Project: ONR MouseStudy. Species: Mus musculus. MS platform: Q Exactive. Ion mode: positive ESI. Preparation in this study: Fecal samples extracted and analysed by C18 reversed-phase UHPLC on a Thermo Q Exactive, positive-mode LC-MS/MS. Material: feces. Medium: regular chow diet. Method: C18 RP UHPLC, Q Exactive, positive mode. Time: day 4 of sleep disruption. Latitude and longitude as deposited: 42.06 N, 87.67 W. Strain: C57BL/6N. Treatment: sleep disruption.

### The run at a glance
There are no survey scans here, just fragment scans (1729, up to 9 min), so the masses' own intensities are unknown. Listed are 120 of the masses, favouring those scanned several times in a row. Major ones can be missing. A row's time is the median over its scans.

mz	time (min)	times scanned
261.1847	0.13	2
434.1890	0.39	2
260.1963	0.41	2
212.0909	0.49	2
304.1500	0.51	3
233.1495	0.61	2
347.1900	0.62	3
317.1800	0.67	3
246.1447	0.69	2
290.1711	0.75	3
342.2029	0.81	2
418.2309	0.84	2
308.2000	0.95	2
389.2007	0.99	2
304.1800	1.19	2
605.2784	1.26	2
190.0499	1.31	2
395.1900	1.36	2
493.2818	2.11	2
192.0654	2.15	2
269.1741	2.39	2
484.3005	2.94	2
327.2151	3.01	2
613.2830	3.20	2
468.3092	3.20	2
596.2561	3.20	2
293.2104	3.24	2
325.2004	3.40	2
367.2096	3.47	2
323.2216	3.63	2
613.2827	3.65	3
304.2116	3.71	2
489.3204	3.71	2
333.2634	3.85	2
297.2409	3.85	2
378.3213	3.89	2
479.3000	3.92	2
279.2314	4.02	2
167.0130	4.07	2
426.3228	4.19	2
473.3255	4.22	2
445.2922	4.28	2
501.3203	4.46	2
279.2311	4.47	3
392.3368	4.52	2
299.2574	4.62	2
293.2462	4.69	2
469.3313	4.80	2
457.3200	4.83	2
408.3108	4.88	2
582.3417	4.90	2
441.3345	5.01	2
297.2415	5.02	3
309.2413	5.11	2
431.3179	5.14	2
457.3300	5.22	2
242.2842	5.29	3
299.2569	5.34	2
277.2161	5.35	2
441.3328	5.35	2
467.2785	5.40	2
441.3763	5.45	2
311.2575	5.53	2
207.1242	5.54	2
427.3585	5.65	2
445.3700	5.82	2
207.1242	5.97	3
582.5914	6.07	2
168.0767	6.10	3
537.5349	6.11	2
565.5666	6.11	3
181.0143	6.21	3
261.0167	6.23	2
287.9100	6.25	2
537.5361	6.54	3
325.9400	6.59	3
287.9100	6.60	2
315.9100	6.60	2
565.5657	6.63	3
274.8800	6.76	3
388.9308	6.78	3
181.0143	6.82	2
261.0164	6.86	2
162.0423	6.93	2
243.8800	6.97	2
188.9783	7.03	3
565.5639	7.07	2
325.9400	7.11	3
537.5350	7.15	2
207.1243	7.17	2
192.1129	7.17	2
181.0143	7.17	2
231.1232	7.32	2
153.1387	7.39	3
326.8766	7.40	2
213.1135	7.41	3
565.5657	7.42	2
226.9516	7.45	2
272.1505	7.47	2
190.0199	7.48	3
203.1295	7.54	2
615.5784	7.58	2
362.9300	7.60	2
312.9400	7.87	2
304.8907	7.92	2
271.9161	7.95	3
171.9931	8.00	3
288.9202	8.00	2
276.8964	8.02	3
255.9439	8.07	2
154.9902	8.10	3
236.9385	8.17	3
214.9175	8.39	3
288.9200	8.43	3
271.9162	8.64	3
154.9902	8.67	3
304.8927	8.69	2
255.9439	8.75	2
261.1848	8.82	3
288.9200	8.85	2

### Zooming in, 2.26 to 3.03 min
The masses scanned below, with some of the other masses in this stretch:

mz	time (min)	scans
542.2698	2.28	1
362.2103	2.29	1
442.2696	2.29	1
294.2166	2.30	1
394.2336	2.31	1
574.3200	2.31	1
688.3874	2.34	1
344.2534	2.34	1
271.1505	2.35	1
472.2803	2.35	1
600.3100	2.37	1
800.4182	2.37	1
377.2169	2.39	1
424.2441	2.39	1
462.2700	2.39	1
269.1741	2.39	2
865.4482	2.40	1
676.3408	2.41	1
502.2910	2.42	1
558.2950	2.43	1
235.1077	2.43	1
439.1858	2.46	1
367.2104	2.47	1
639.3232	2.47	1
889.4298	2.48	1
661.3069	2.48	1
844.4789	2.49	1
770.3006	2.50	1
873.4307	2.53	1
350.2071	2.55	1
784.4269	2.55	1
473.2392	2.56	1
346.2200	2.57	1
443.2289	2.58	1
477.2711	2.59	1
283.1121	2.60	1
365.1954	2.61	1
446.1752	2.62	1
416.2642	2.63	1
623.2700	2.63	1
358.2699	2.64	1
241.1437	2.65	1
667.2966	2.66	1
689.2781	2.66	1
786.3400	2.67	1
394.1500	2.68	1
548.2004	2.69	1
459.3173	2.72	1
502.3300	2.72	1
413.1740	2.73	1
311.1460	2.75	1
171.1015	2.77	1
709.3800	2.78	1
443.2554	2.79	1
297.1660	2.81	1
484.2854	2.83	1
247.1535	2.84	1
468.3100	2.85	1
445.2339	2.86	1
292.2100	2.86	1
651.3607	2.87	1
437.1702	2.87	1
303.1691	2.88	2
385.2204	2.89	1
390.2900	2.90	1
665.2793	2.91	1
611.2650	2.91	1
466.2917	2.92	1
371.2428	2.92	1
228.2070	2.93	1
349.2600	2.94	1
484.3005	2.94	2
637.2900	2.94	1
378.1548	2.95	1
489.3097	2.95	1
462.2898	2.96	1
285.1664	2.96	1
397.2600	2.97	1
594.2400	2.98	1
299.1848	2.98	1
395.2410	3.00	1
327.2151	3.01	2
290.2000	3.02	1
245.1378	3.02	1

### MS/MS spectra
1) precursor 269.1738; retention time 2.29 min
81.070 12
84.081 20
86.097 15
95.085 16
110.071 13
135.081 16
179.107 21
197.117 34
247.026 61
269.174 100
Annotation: Low-mass fragments fit 95.085 C7H11+, 86.097 C5H12N+, 84.081 C5H10N+, 81.070 C6H9+.

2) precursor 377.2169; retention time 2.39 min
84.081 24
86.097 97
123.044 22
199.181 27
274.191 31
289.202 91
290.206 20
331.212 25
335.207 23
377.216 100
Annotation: Precursor loses C2H2O to 335.207, CH2O2 to 331.212. Low-mass fragments fit 86.097 C5H12N+, 84.081 C5H10N+. Candidate ion formulas, none certain: C19H29N4O4+, score 0.27.

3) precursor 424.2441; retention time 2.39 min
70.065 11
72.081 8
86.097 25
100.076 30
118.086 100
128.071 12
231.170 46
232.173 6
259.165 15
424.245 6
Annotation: C21H34N3O6+; most likely C21H33N3O6 as [M+H]+. No structure assigned. Confidence 0.96. Likely class: Carboxylic acids and derivatives.
Peak formulas, by exact mass: 70.065: C4H8N+; 72.081: C4H10N+; 86.097: C5H12N+; 100.076: C5H10NO+; 118.086: C5H12NO2+; 128.071: C6H10NO2+; 231.170: C11H23N2O3+ (C10H11NO3 lost); 259.165: C12H23N2O4+ (C9H11NO2 lost); 424.245: C21H34N3O6+ precursor

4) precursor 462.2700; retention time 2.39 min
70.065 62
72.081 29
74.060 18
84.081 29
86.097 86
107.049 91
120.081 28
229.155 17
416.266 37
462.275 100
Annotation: Precursor loses CH2O2 to 416.266. Low-mass fragments fit 120.081 C8H10N+, 86.097 C5H12N+, 84.081 C5H10N+, 74.060 C3H8NO+, 72.081 C4H10N+, 70.065 C4H8N+.

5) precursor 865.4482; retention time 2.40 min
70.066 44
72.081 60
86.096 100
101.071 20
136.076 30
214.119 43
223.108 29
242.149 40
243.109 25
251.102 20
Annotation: Low-mass fragments fit 101.071 C4H9N2O+, 86.096 C5H12N+, 72.081 C4H10N+, 70.066 C4H8N+.

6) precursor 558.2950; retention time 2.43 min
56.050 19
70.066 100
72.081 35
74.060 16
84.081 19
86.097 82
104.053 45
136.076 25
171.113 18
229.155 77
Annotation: C25H44N5O7S+; most likely C25H43N5O7S as [M+H]+. No structure assigned. Confidence 0.95. Likely class: Polypeptides.
Structure candidates for C25H43N5O7S [M+H]+, most likely first: CCC(C)C(NC(=O)C1CCCN1C(=O)C(CCSC)NC(=O)C1CCCN1C(=O)C(N)C(C)O)C(=O)O (in silico): 0.18; other: 0.82
Peak formulas, by exact mass: 56.050: C3H6N+; 70.066: C4H8N+; 72.081: C4H10N+; 74.060: C3H8NO+; 84.081: C5H10N+; 86.097: C5H12N+; 104.053: C4H10NS+; 136.076: C8H10NO+; 171.113: C8H15N2O2+; 229.155: C11H21N2O3+

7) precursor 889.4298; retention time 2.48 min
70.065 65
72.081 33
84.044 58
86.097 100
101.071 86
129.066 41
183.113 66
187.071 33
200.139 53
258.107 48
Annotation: Low-mass fragments fit 101.071 C4H9N2O+, 86.097 C5H12N+, 84.044 C4H6NO+, 72.081 C4H10N+, 70.065 C4H8N+.

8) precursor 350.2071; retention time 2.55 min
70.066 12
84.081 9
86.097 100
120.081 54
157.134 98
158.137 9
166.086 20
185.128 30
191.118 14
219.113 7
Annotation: C18H28N3O4+; most likely C18H27N3O4 as [M+H]+. No structure assigned. Confidence 0.99. Likely class: Polypeptides.
Structure candidates for C18H27N3O4 [M+H]+, most likely first: Ala-Ile-Phe, CCC(C)C(NC(=O)C(C)N)C(=O)NC(Cc1ccccc1)C(=O)O: 0.08; Leu-Ala-Phe, CC(C)CC(N)C(=O)NC(C)C(=O)NC(Cc1ccccc1)C(=O)O: 0.05; other: 0.87
Peak formulas, by exact mass: 70.066: C4H8N+; 84.081: C5H10N+; 86.097: C5H12N+; 120.081: C8H10N+; 157.134: C8H17N2O+ (C10H11NO3 lost); 166.086: C9H12NO2+ (C9H16N2O2 lost); 185.128: C9H17N2O2+ (C9H11NO2 lost); 191.118: C11H15N2O+ (C7H13NO3 lost); 219.113: C12H15N2O2+ (C6H13NO2 lost)

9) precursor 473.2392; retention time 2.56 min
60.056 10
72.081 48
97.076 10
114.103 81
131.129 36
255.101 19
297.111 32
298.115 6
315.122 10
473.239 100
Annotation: C24H33N4O6+; most likely C24H32N4O6 as [M+H]+. No structure assigned. Confidence 0.94.
Peak formulas, by exact mass: 72.081: C4H10N+; 97.076: C5H9N2+; 114.103: C5H12N3+; 131.129: C5H15N4+; 255.101: C16H15O3+; 297.111: C18H17O4+ (C6H16N4O2 lost); 315.122: C18H19O5+ (C6H14N4O lost); 473.239: C24H33N4O6+ precursor

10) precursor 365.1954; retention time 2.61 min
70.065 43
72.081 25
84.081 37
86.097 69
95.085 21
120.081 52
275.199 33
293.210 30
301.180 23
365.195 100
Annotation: Precursor loses CH2O2 + H2O to 301.180. Low-mass fragments fit 120.081 C8H10N+, 95.085 C7H11+, 86.097 C5H12N+, 84.081 C5H10N+, 72.081 C4H10N+, 70.065 C4H8N+.

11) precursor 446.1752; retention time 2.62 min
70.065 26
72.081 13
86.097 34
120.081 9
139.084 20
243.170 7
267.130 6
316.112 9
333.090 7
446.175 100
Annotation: Low-mass fragments fit 120.081 C8H10N+, 86.097 C5H12N+, 72.081 C4H10N+, 70.065 C4H8N+.

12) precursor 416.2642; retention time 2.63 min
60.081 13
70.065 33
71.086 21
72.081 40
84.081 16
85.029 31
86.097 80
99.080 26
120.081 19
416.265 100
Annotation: C21H38NO7+; most likely C21H37NO7 as [M+H]+. No structure assigned. This scan alone may not settle the call. Confidence 0.88.
Peak formulas, by exact mass: 60.081: C3H10N+; 70.065: C4H8N+; 71.086: C5H11+; 72.081: C4H10N+; 84.081: C5H10N+; 85.029: C4H5O2+; 86.097: C5H12N+; 99.080: C6H11O+; 120.081: C8H10N+; 416.265: C21H38NO7+ precursor

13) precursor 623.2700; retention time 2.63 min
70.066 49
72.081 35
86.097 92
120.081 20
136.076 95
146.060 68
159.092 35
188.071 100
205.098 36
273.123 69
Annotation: Best ion formula, uncertain: C32H39N4O9+. Confidence 0.69.
Peak formulas, by exact mass: 70.066: C4H8N+; 72.081: C4H10N+; 86.097: C5H12N+; 120.081: C8H10N+; 136.076: C8H10NO+; 146.060: C9H8NO+; 159.092: C10H11N2+; 188.071: C11H10NO2+; 205.098: C11H13N2O2+; 273.123: C15H17N2O3+

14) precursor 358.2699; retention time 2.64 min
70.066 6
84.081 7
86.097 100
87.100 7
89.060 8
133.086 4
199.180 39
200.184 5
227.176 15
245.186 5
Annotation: C18H36N3O4+; most likely C18H35N3O4 as [M+H]+. No structure assigned. Confidence 0.96.
Structure candidates for C18H35N3O4 [M+H]+, most likely first: Leu-leu-leu, CC(C)CC(N)C(=O)NC(CC(C)C)C(=O)NC(CC(C)C)C(=O)O: 0.15; Ile-Ile-Ile, CCC(C)C(N)C(=O)NC(C(=O)NC(C(=O)O)C(C)CC)C(C)CC: 0.04; other: 0.81
Peak formulas, by exact mass: 70.066: C4H8N+; 84.081: C5H10N+; 86.097: C5H12N+; 199.180: C11H23N2O+ (C7H13NO3 lost); 227.176: C12H23N2O2+ (C6H13NO2 lost); 245.186: C12H25N2O3+ (C6H11NO lost)

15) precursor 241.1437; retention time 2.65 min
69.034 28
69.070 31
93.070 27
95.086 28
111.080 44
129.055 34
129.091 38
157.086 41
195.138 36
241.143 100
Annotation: Precursor loses CH2O2 to 195.138, C6H10O4 to 95.086. Low-mass fragments fit 95.086 C7H11+, 93.070 C7H9+, 69.070 C5H9+.

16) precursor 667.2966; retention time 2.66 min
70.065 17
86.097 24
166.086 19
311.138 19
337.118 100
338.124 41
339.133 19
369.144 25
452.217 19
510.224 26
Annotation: Best ion formula, uncertain: C34H43N4O10+. Confidence 0.72.
Peak formulas, by exact mass: 70.065: C4H8N+; 86.097: C5H12N+; 166.086: C9H12NO2+; 337.118: C19H17N2O4+; 369.144: C20H21N2O5+; 452.217: C25H30N3O5+

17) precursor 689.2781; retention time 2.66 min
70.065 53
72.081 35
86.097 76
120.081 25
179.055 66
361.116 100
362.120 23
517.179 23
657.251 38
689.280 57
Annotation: Best ion formula, uncertain: C34H42N4NaO10+. Confidence 0.52.
Peak formulas, by exact mass: 70.065: C4H8N+; 72.081: C4H10N+; 86.097: C5H12N+; 120.081: C8H10N+; 657.251: C33H38N4NaO9+ (CH4O lost); 689.280: C34H42N4NaO10+ precursor

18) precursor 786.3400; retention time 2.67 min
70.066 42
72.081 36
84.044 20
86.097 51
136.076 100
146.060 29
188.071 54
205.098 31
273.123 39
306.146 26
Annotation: Low-mass fragments fit 86.097 C5H12N+, 84.044 C4H6NO+, 72.081 C4H10N+, 70.066 C4H8N+.

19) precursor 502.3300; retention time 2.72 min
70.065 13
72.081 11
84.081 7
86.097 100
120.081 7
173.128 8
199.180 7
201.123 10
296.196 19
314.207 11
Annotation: Low-mass fragments fit 120.081 C8H10N+, 86.097 C5H12N+, 84.081 C5H10N+, 72.081 C4H10N+, 70.065 C4H8N+.

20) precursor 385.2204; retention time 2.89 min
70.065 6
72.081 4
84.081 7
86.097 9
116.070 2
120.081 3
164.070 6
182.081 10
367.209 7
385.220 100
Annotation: Precursor loses H2O to 367.209. Low-mass fragments fit 120.081 C8H10N+, 116.070 C5H10NO2+, 86.097 C5H12N+, 84.081 C5H10N+, 72.081 C4H10N+, 70.065 C4H8N+.

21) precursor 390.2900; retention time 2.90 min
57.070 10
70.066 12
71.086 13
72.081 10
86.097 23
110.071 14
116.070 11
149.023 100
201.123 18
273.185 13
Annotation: Low-mass fragments fit 116.070 C5H10NO2+, 86.097 C5H12N+, 72.081 C4H10N+, 71.086 C5H11+, 70.066 C4H8N+, 57.070 C4H9+.

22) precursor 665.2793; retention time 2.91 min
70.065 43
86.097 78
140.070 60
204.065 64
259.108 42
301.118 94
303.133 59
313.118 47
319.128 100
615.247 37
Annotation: C34H41N4O10+; most likely C34H40N4O10 as [M+H]+. No structure assigned. Confidence 0.79.
Peak formulas, by exact mass: 70.065: C4H8N+; 86.097: C5H12N+; 140.070: C7H10NO2+; 204.065: C11H10NO3+; 259.108: C14H15N2O3+; 301.118: C16H17N2O4+; 303.133: C16H19N2O4+; 313.118: C17H17N2O4+; 319.128: C16H19N2O5+; 615.247: C33H35N4O8+

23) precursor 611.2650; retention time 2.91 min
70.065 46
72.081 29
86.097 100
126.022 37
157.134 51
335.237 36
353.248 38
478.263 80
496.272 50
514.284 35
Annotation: Best ion formula, uncertain: C26H47N2O10S2+. This ion alone may not settle the call. Confidence 0.72.
Peak formulas, by exact mass: 70.065: C4H8N+; 72.081: C4H10N+; 86.097: C5H12N+; 126.022: C2H8NO3S+; 157.134: C8H17N2O+; 496.272: C23H46NO6S2+ (C3HNO4 lost); 514.284: C26H44NO7S+ (H3NO3S lost)

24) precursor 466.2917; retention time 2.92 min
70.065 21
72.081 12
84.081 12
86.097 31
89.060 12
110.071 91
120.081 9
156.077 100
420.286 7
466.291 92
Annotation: Best ion formula, uncertain: C24H40N3O6+. Confidence 0.53.
Peak formulas, by exact mass: 70.065: C4H8N+; 72.081: C4H10N+; 84.081: C5H10N+; 86.097: C5H12N+; 110.071: C5H8N3+; 120.081: C8H10N+; 156.077: C6H10N3O2+; 420.286: C23H38N3O4+ (CH2O2 lost); 466.291: C24H40N3O6+ precursor

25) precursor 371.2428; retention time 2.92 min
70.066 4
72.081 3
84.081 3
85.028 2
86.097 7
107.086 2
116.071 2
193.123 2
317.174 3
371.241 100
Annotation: Low-mass fragments fit 116.071 C5H10NO2+, 107.086 C8H11+, 86.097 C5H12N+, 85.028 C4H5O2+, 84.081 C5H10N+, 72.081 C4H10N+, 70.066 C4H8N+.

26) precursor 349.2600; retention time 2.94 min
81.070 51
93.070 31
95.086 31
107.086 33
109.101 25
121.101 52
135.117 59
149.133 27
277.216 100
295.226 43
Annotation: Low-mass fragments fit 149.133 C11H17+, 135.117 C10H15+, 121.101 C9H13+, 109.101 C8H13+, 107.086 C8H11+, 95.086 C7H11+, 93.070 C7H9+, 81.070 C6H9+. Candidate ion formulas, none certain: C19H33N4O2+, score 0.19.

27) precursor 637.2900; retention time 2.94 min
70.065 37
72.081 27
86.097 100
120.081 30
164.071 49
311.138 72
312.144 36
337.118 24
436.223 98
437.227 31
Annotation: C33H41N4O9+; most likely C33H40N4O9 as [M+H]+. No structure assigned. Confidence 0.75.
Peak formulas, by exact mass: 70.065: C4H8N+; 72.081: C4H10N+; 86.097: C5H12N+; 120.081: C8H10N+; 164.071: C9H10NO2+; 311.138: C18H19N2O3+; 337.118: C19H17N2O4+; 436.223: C25H30N3O4+

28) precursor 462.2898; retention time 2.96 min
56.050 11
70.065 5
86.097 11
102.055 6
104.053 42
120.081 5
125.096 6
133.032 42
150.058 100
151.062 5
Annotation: Best ion formula, uncertain: C23H44NO6S+. Confidence 0.72.
Peak formulas, by exact mass: 56.050: C3H6N+; 70.065: C4H8N+; 86.097: C5H12N+; 102.055: C4H8NO2+; 104.053: C4H10NS+; 120.081: C8H10N+; 125.096: C8H13O+; 133.032: C5H9O2S+; 150.058: C5H12NO2S+

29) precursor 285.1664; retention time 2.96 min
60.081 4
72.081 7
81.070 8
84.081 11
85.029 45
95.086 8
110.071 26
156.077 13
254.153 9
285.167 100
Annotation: Low-mass fragments fit 95.086 C7H11+, 85.029 C4H5O2+, 84.081 C5H10N+, 81.070 C6H9+, 72.081 C4H10N+, 60.081 C3H10N+.

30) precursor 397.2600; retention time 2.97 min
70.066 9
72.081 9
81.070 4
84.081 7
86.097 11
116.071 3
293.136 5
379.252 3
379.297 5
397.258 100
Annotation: Precursor loses H2O to 379.252. Low-mass fragments fit 116.071 C5H10NO2+, 86.097 C5H12N+, 84.081 C5H10N+, 81.070 C6H9+, 72.081 C4H10N+, 70.066 C4H8N+. Candidate ion formulas, none certain: C23H33N4O2+, score 0.29.

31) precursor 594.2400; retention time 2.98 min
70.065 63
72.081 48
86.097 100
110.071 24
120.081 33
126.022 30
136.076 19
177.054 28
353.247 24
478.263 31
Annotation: C26H44NO10S2+; most likely C26H43NO10S2 as [M+H]+. No structure assigned. Confidence 0.70. Likely class: Steroids and steroid derivatives. This scan alone may not settle the call.
Peak formulas, by exact mass: 70.065: C4H8N+; 72.081: C4H10N+; 86.097: C5H12N+; 120.081: C8H10N+; 126.022: C2H8NO3S+; 136.076: C8H10NO+; 177.054: C10H9O3+; 353.247: C24H33O2+

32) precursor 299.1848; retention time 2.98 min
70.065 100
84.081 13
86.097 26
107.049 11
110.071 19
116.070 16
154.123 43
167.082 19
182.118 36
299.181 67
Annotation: Low-mass fragments fit 86.097 C5H12N+, 84.081 C5H10N+, 70.065 C4H8N+.

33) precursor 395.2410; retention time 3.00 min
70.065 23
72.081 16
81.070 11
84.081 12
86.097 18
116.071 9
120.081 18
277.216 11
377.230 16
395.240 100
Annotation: Precursor loses H2O to 377.230. Low-mass fragments fit 120.081 C8H10N+, 116.071 C5H10NO2+, 86.097 C5H12N+, 84.081 C5H10N+, 81.070 C6H9+, 72.081 C4H10N+, 70.065 C4H8N+.

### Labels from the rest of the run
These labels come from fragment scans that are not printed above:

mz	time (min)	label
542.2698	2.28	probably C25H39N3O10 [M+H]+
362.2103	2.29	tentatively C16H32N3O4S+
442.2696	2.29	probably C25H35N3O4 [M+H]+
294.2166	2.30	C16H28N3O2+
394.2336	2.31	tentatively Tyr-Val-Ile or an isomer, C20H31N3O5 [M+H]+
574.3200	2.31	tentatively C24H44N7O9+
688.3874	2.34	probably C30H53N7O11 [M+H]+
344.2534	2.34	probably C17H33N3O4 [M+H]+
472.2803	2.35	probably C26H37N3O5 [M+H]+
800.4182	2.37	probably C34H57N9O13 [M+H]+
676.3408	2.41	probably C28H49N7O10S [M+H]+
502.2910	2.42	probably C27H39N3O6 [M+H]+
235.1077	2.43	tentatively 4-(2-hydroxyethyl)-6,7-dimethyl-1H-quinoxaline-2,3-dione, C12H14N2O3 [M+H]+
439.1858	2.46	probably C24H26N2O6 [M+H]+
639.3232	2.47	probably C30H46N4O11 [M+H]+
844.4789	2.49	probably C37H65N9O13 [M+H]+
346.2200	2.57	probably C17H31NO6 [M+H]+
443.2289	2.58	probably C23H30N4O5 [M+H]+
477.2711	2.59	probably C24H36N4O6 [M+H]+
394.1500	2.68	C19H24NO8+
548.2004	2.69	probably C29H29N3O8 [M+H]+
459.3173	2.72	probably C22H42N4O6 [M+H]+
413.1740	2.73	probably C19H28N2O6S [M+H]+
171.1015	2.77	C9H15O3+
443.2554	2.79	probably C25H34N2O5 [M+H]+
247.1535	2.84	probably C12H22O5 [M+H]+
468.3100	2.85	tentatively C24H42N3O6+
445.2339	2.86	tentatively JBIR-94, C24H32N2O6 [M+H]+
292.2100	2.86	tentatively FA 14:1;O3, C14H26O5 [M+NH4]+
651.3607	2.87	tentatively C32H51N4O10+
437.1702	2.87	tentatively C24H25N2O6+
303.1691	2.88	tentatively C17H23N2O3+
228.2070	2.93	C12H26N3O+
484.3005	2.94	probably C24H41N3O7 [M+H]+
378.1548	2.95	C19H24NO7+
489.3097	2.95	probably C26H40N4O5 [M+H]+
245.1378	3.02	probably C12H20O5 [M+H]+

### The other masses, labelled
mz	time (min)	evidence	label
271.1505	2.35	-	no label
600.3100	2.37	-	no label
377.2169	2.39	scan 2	no label
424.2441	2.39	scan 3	probably C21H33N3O6 [M+H]+
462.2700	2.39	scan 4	no label
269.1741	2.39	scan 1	no label
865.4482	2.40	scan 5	no label
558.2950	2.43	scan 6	probably C25H43N5O7S [M+H]+
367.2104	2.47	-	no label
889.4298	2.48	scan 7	no label
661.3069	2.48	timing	probably [M+Na]+ of the molecule that gives 639.3232 (C30H46N4O11)
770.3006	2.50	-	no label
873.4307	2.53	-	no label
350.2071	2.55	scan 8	probably C18H27N3O4 [M+H]+
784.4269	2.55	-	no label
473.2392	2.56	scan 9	probably C24H32N4O6 [M+H]+
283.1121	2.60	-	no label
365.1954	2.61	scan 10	no label
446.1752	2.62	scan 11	no label
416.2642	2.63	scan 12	probably C21H37NO7 [M+H]+
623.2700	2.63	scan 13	tentatively C32H39N4O9+
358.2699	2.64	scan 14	probably C18H35N3O4 [M+H]+
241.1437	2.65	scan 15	no label
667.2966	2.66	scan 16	tentatively C34H43N4O10+
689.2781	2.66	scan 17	tentatively C34H42N4NaO10+
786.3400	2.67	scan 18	no label
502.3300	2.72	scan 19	no label
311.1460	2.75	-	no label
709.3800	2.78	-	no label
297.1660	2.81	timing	probably [M+Na]+ of the molecule that gives 292.2100 (tentatively FA 14:1;O3)
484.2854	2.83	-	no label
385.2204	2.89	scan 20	no label
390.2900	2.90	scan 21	no label
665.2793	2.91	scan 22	probably C34H40N4O10 [M+H]+
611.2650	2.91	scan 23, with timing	probably [M+NH4]+ of the molecule that gives 594.2400 (C26H43NO10S2)
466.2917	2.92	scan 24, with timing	probably [M+H-H2O]+ of the molecule that gives 484.3005 (C24H41N3O7)
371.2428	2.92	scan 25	no label
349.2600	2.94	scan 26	no label
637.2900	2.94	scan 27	probably C33H40N4O9 [M+H]+
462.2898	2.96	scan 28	tentatively C23H44NO6S+
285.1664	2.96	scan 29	no label
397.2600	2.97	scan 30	no label
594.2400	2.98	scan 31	probably C26H43NO10S2 [M+H]+
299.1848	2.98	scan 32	no label
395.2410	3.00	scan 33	no label
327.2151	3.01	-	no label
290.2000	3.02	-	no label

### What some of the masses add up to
- At 2.47 min, 2 masses probably come from one molecule, C30H46N4O11: 639.3232 [M+H]+ and 661.3069 [M+Na]+.
- At 2.86 min, 2 masses probably come from one molecule, tentatively FA 14:1;O3 (C14H26O5): 292.2100 [M+NH4]+ and 297.1660 [M+Na]+.
- At 2.94 min, 2 masses probably come from one molecule, C24H41N3O7: 484.3005 [M+H]+ and 466.2917 [M+H-H2O]+.
- At 2.98 min, 2 masses probably come from one molecule, C26H43NO10S2: 594.2400 [M+H]+ and 611.2650 [M+NH4]+.